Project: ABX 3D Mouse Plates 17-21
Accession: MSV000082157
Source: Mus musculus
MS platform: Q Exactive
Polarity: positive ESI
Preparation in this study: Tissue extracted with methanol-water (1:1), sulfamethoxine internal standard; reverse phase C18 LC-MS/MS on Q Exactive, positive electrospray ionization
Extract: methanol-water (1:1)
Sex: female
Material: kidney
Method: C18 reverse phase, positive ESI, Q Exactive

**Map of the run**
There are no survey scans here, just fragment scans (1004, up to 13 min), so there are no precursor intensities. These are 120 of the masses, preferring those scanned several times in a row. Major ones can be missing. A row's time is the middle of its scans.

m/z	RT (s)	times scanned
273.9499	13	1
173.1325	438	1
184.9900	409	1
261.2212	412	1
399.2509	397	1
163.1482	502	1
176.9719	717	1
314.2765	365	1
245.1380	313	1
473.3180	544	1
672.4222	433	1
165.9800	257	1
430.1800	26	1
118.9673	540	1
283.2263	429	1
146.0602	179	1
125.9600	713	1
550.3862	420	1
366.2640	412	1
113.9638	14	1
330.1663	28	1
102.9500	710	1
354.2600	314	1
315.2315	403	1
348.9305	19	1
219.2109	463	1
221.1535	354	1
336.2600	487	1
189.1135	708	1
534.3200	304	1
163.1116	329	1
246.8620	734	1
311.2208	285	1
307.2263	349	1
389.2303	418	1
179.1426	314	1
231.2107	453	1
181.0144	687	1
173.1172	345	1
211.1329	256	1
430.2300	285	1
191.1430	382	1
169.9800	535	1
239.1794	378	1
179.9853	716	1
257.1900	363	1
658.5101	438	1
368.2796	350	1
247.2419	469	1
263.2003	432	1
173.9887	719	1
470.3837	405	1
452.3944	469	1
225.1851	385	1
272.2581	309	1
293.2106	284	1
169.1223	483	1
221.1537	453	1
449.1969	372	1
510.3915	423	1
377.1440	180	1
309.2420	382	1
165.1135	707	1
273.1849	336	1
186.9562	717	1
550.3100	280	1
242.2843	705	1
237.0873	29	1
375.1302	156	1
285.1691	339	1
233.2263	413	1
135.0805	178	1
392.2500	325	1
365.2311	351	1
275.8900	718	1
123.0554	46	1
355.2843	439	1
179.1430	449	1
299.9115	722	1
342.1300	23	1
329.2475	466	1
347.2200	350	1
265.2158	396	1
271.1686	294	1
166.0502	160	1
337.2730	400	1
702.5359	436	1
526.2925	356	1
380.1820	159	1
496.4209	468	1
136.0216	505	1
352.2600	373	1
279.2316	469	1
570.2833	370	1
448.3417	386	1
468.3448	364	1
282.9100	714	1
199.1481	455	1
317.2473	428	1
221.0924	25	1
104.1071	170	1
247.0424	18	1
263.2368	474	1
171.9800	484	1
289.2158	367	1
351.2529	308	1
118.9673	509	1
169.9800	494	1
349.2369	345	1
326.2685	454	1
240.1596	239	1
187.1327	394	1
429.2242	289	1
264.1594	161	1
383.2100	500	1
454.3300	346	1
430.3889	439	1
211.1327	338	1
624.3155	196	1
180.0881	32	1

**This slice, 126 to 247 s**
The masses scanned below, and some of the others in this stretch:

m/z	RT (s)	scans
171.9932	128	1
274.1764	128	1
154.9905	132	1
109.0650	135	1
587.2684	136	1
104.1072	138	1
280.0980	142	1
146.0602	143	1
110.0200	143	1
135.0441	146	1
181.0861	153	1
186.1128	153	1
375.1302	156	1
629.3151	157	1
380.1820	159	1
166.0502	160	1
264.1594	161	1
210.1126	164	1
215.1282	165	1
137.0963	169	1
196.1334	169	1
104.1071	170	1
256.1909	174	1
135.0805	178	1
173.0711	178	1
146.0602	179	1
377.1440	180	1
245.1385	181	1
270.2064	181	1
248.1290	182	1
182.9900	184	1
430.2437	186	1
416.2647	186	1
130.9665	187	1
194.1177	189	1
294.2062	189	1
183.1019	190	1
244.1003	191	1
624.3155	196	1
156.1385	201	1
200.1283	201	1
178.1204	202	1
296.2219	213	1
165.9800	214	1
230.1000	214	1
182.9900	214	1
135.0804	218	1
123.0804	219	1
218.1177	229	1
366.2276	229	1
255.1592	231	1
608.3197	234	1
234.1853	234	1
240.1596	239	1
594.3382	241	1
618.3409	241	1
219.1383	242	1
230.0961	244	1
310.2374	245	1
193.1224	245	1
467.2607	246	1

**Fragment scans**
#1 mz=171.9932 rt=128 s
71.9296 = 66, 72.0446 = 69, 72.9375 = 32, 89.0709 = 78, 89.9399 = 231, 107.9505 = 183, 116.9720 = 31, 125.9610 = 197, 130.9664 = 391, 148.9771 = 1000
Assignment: Likely inorganic or metal-containing ion.

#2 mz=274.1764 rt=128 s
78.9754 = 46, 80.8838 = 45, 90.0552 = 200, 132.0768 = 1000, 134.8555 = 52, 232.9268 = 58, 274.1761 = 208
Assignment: Low-mass fragments fit 90.0552 C3H8NO2+. Candidate ion formulas, none certain: C12H24N3O4+, score 0.21. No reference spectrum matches.

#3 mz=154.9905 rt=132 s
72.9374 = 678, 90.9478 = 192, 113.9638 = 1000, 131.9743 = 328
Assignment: Likely inorganic or metal-containing ion.

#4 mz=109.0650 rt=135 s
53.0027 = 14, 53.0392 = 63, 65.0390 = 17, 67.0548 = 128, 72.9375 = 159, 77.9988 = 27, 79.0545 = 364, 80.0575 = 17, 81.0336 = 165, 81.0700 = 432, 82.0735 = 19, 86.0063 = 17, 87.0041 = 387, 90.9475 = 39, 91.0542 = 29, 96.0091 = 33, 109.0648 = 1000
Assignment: C7H9O+; most likely C7H8O as [M+H]+. No structure assigned.
Candidates for C7H8O [M+H]+, with the chance of each:
2-Allylfuran, C=CCc1ccco1, p=6%
3-prop-2-enylfuran, C=CCc1ccoc1, p=4%
other, p=90%
Peak formulas, by exact mass:
53.0392: C4H5+ (loss of C3H4O)
65.0390: C5H5+ (loss of C2H4O)
67.0548: C5H7+ (loss of C2H2O)
79.0545: C6H7+ (loss of CH2O)
81.0336: C5H5O+ (loss of C2H4)
81.0700: C6H9+ (loss of CO)
91.0542: C7H7+ (loss of H2O)
109.0648: C7H9O+ precursor

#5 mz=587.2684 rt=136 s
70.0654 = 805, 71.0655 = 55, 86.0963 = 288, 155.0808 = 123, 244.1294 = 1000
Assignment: Ion formula probably C24H39N6O11+.
Peak formulas, by exact mass:
70.0654: C4H8N+
86.0963: C5H12N+
155.0808: C7H11N2O2+
244.1294: C10H18N3O4+

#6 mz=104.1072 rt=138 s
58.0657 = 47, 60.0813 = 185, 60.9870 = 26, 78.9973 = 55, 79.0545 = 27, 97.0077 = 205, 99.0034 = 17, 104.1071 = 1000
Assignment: Ion formula C5H14NO+; adduct and structure open.

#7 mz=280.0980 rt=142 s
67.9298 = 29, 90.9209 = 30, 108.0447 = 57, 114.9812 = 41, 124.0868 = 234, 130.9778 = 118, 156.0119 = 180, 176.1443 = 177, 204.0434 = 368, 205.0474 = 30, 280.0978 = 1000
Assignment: Ion formula probably C12H19NNaO3S+. This scan alone may not settle the call.
Peak formulas, by exact mass:
108.0447: C6H6NO+
130.9778: C2H4NaO3S+
156.0119: C6H6NO2S+
176.1443: C12H18N+
280.0978: C12H19NNaO3S+ precursor

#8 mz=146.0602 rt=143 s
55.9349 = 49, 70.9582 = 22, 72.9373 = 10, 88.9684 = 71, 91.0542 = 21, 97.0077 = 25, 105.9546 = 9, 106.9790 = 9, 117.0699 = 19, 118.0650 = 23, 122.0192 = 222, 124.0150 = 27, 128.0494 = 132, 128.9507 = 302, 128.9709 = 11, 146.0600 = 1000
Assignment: Ion formula C9H8NO+; adduct and structure open.

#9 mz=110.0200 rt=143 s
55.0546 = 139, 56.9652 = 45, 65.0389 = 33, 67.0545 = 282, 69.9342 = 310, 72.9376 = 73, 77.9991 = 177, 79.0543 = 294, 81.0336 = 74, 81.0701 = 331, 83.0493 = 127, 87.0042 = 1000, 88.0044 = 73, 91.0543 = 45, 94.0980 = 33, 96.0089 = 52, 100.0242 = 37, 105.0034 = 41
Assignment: No formula scored well. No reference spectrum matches.

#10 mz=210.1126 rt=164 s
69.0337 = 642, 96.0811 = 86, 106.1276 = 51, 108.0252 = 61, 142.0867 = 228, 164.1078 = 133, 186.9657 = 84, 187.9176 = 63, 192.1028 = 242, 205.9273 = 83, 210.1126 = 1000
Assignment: Ion formula C11H16NO3+; adduct and structure open.
Peak formulas, by exact mass:
69.0337: C4H5O+
96.0811: C6H10N+
142.0867: C7H12NO2+ (loss of C4H4O)
164.1078: C10H14NO+ (loss of CH2O2)
192.1028: C11H14NO2+ (loss of H2O)
210.1126: C11H16NO3+ precursor

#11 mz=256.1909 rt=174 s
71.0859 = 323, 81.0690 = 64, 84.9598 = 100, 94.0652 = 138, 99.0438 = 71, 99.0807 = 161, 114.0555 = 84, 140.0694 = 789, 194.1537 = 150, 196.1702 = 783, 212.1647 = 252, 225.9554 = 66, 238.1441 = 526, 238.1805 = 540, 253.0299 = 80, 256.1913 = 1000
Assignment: Ion formula C14H26NO3+; adduct and structure open.
Candidates for C14H25NO3 [M+H]+, with the chance of each:
CCCCCC(O)C=CCN1CCCC1C(=O)O, p=15%
other, p=85%
Peak formulas, by exact mass:
71.0859: C5H11+
81.0690: C6H9+
94.0652: C6H8N+
99.0438: C5H7O2+
99.0807: C6H11O+
114.0555: C5H8NO2+
194.1537: C12H20NO+ (loss of C2H6O2)
196.1702: C12H22NO+ (loss of C2H4O2)
212.1647: C12H22NO2+ (loss of C2H4O)
238.1805: C14H24NO2+ (loss of H2O)
256.1913: C14H26NO3+ precursor

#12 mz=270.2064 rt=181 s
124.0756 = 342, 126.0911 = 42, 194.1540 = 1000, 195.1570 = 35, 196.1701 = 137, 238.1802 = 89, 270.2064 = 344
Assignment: Ion formula probably C15H28NO3+.
Peak formulas, by exact mass:
124.0756: C7H10NO+
126.0911: C7H12NO+
194.1540: C12H20NO+ (loss of C3H8O2)
196.1701: C12H22NO+ (loss of C3H6O2)
238.1802: C14H24NO2+ (loss of CH4O)
270.2064: C15H28NO3+ precursor

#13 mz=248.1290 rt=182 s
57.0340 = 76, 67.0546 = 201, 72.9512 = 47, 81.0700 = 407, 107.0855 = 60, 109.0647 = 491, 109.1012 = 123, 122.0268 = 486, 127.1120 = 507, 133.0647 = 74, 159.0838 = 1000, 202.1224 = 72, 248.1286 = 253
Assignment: Ion formula probably C14H18NO3+.
Peak formulas, by exact mass:
57.0340: C3H5O+
67.0546: C5H7+
81.0700: C6H9+
107.0855: C8H11+
109.0647: C7H9O+
109.1012: C8H13+
127.1120: C8H15O+
133.0647: C9H9O+
202.1224: C13H16NO+ (loss of CH2O2)
248.1286: C14H18NO3+ precursor

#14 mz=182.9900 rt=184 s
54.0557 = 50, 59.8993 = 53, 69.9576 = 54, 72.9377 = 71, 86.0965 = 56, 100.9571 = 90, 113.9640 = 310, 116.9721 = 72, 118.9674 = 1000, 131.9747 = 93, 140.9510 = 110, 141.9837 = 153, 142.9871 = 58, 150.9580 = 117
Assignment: Likely inorganic or metal-containing ion.

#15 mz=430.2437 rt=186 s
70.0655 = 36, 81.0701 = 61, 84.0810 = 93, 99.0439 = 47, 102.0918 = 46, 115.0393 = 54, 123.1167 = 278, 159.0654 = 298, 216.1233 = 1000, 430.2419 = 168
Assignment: Likely COC(=O)CCC(=O)OCCN1C(C)(C)CC(OC(=O)CCC(=O)OC)CC1(C)C (C21H35NO8, [M+H]+).
Candidates for C21H35NO8 [M+H]+, with the chance of each:
COC(=O)CCC(=O)OCCN1C(C)(C)CC(OC(=O)CCC(=O)OC)CC1(C)C, p=77%
other, p=23%
Peak formulas, by exact mass:
81.0701: C6H9+
84.0810: C5H10N+ tetrahydropyridinium (piperidine type)
99.0439: C5H7O2+
102.0918: C5H12NO+
115.0393: C5H7O3+ from *C(=O)CCC(=O)OC
123.1167: C9H15+
159.0654: C7H11O4+ from *CCOC(=O)CCC(=O)OC
216.1233: C10H18NO4+
430.2419: C21H36NO8+ precursor

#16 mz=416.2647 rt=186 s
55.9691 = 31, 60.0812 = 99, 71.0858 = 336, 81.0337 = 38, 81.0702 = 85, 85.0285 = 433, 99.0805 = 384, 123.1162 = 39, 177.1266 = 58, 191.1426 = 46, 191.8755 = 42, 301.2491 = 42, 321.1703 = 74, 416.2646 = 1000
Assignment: A weak lead: CAR 14:2;O3, C21H37NO7, [M+H]+. This scan alone may not settle the call.
Peak formulas, by exact mass:
60.0812: C3H10N+
71.0858: C5H11+
81.0337: C5H5O+
81.0702: C6H9+
85.0285: C4H5O2+
99.0805: C6H11O+
123.1162: C9H15+
177.1266: C12H17O+
191.1426: C13H19O+
321.1703: C18H25O5+
416.2646: C21H38NO7+ precursor

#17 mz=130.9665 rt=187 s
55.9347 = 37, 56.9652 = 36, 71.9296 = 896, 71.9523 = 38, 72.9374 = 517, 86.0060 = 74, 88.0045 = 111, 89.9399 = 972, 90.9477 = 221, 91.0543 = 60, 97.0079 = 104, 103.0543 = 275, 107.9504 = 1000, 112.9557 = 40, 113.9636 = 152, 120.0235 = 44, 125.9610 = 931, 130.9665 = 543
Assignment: Likely inorganic or metal-containing ion.

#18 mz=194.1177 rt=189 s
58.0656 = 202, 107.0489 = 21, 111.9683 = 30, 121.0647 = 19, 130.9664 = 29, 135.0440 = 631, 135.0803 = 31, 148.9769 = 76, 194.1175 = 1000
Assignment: [M]+ of C11H16NO2; best candidate, uncertain: (4-carboxyphenyl)methyl-trimethylazanium, C[N+](C)(C)Cc1ccc(C(=O)O)cc1.
Candidates for C11H16NO2 [M]+, with the chance of each:
(4-carboxyphenyl)methyl-trimethylazanium, C[N+](C)(C)Cc1ccc(C(=O)O)cc1, p=57%
(3-carboxyphenyl)methyl-trimethylazanium, C[N+](C)(C)Cc1cccc(C(=O)O)c1, p=6%
other, p=37%
Peak formulas, by exact mass:
58.0656: C3H8N+
135.0440: C8H7O2+ (loss of C3H9N)
135.0803: C9H11O+ (loss of C2H5NO)
194.1175: C11H16NO2+ precursor

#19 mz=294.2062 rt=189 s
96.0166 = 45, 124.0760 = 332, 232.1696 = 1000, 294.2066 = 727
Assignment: C17H28NO3+; most likely C17H27NO3 as [M+H]+. No structure assigned.
Candidates for C17H27NO3 [M+H]+, with the chance of each:
CC(C)Cc1ccc(C(C)C(=O)NCCOCCO)cc1, p=22%
other, p=78%
Peak formulas, by exact mass:
124.0760: C7H10NO+
232.1696: C15H22NO+ (loss of C2H6O2)
294.2066: C17H28NO3+ precursor

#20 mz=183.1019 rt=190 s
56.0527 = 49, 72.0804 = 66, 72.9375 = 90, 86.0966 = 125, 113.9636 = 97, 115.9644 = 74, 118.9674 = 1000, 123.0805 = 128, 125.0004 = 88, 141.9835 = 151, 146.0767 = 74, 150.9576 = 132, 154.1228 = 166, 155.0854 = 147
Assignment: Mass differences fit C2H4O2 to 123.0805. Low-mass fragments fit 123.0805 C8H11O+, 72.0804 C4H10N+. No formula scored well. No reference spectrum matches.

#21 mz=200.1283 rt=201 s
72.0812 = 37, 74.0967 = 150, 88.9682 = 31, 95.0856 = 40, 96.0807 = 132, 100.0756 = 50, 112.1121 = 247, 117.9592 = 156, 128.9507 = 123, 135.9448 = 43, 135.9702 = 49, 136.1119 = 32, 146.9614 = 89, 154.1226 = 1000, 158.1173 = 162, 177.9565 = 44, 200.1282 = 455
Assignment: C10H18NO3+; most likely C10H17NO3 as [M+H]+. No structure assigned.
Candidates for C10H17NO3 [M+H]+, with the chance of each:
CC(=O)CC(C)=NC(C(=O)O)C(C)C (in silico), p=15%
other, p=85%
Peak formulas, by exact mass:
74.0967: C4H12N+
96.0807: C6H10N+
100.0756: C5H10NO+
112.1121: C7H14N+ (loss of C3H4O3)
154.1226: C9H16NO+ (loss of CH2O2)
158.1173: C8H16NO2+ (loss of C2H2O)
200.1282: C10H18NO3+ precursor

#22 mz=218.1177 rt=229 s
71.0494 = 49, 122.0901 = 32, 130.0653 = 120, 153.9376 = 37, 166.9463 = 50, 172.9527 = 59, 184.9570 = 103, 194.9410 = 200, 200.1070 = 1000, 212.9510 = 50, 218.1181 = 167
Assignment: C13H16NO2+; most likely C13H15NO2 as [M+H]+. No structure assigned.
Candidates for C13H15NO2 [M+H]+, with the chance of each:
4-(1H-indol-3-yl)-3-methylbutanoic acid, CC(CC(=O)O)Cc1c[nH]c2ccccc12, p=46%
3-hydroxy-5-(1H-indol-3-yl)pentan-2-one, CC(=O)C(O)CCc1c[nH]c2ccccc12, p=12%
CCC(=O)C(O)Cc1c[nH]c2ccccc12 (in silico), p=4%
1-hydroxy-1-(1H-indol-3-yl)-3-methylbutan-2-one, CC(C)C(=O)C(O)c1c[nH]c2ccccc12, p=3%
other, p=35%
Peak formulas, by exact mass:
71.0494: C4H7O+
130.0653: C9H8N+ (loss of C4H8O2)
200.1070: C13H14NO+ (loss of H2O)
218.1181: C13H16NO2+ precursor

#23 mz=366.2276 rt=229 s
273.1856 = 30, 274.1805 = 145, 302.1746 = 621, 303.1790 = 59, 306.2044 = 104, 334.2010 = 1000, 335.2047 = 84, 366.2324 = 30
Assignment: C20H32NO5+; most likely C20H31NO5 as [M+H]+. No structure assigned.
Peak formulas, by exact mass:
274.1805: C17H24NO2+ (loss of C3H8O3)
302.1746: C18H24NO3+
334.2010: C19H28NO4+ (loss of CH4O)

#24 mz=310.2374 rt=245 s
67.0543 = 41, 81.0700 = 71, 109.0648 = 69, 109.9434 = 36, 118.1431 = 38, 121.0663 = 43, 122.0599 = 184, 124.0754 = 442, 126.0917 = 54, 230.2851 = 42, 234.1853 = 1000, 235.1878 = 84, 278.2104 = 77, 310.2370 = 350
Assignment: Ion formula probably C18H32NO3+.
Peak formulas, by exact mass:
67.0543: C5H7+
81.0700: C6H9+
109.0648: C7H9O+
122.0599: C7H8NO+
124.0754: C7H10NO+
126.0917: C7H12NO+
234.1853: C15H24NO+ (loss of C3H8O2)
278.2104: C17H28NO2+ (loss of CH4O)
310.2370: C18H32NO3+ precursor

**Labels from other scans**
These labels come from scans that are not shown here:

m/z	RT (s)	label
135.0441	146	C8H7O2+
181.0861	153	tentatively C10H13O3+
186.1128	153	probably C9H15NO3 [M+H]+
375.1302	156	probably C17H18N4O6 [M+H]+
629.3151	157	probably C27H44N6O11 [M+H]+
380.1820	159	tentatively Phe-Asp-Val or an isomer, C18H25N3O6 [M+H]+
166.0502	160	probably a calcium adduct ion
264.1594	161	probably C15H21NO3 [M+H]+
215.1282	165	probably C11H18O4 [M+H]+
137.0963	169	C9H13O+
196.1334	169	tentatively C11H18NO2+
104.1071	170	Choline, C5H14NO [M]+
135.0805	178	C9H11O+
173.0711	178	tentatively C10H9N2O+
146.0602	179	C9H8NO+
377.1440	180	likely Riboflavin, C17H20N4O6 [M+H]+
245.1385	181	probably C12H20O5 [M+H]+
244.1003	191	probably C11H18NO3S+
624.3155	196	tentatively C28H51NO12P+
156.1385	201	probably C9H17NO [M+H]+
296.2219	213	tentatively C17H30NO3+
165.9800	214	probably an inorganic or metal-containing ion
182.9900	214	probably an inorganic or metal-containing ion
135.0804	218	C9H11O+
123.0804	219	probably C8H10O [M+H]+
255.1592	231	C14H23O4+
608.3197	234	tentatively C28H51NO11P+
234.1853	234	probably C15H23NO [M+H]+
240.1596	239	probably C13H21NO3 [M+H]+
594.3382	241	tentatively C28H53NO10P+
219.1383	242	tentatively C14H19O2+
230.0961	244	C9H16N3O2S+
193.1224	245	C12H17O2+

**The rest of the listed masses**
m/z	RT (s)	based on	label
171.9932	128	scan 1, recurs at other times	probably an inorganic or metal-containing ion (perhaps background, or a peak's tail)
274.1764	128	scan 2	no label
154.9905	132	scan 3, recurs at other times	probably an inorganic or metal-containing ion (perhaps background, or a peak's tail)
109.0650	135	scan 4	probably C7H8O [M+H]+
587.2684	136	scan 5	tentatively C24H39N6O11+
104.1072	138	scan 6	probably C5H14NO+
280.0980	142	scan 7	tentatively C12H19NNaO3S+
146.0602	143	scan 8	probably C9H8NO+
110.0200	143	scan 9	no label
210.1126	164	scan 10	C11H16NO3+
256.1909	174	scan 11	C14H26NO3+
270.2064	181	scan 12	tentatively C15H28NO3+
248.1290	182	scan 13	tentatively C14H18NO3+
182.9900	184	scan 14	probably an inorganic or metal-containing ion
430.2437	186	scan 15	likely COC(=O)CCC(=O)OCCN1C(C)(C)CC(OC(=O)CCC(=O)OC)CC1(C)C, C21H35NO8 [M+H]+, usually a lab contaminant
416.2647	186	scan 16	tentatively CAR 14:2;O3, C21H37NO7 [M+H]+
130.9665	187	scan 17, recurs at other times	probably an inorganic or metal-containing ion (perhaps background, or a peak's tail)
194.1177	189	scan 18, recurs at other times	tentatively (4-carboxyphenyl)methyl-trimethylazanium, C11H16NO2 [M]+, usually a lab contaminant (perhaps background, or a peak's tail)
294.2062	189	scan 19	probably C17H27NO3 [M+H]+
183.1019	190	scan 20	no label
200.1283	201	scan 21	probably C10H17NO3 [M+H]+
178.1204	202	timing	probably [M+Na]+ of the molecule that gives 156.1385 (C9H17NO)
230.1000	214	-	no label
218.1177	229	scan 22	probably C13H15NO2 [M+H]+
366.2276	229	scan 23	probably C20H31NO5 [M+H]+
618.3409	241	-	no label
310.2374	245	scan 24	tentatively C18H32NO3+
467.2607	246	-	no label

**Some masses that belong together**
- At 201 s, 2 masses probably come from one molecule, C9H17NO: 156.1385 [M+H]+ and 178.1204 [M+Na]+.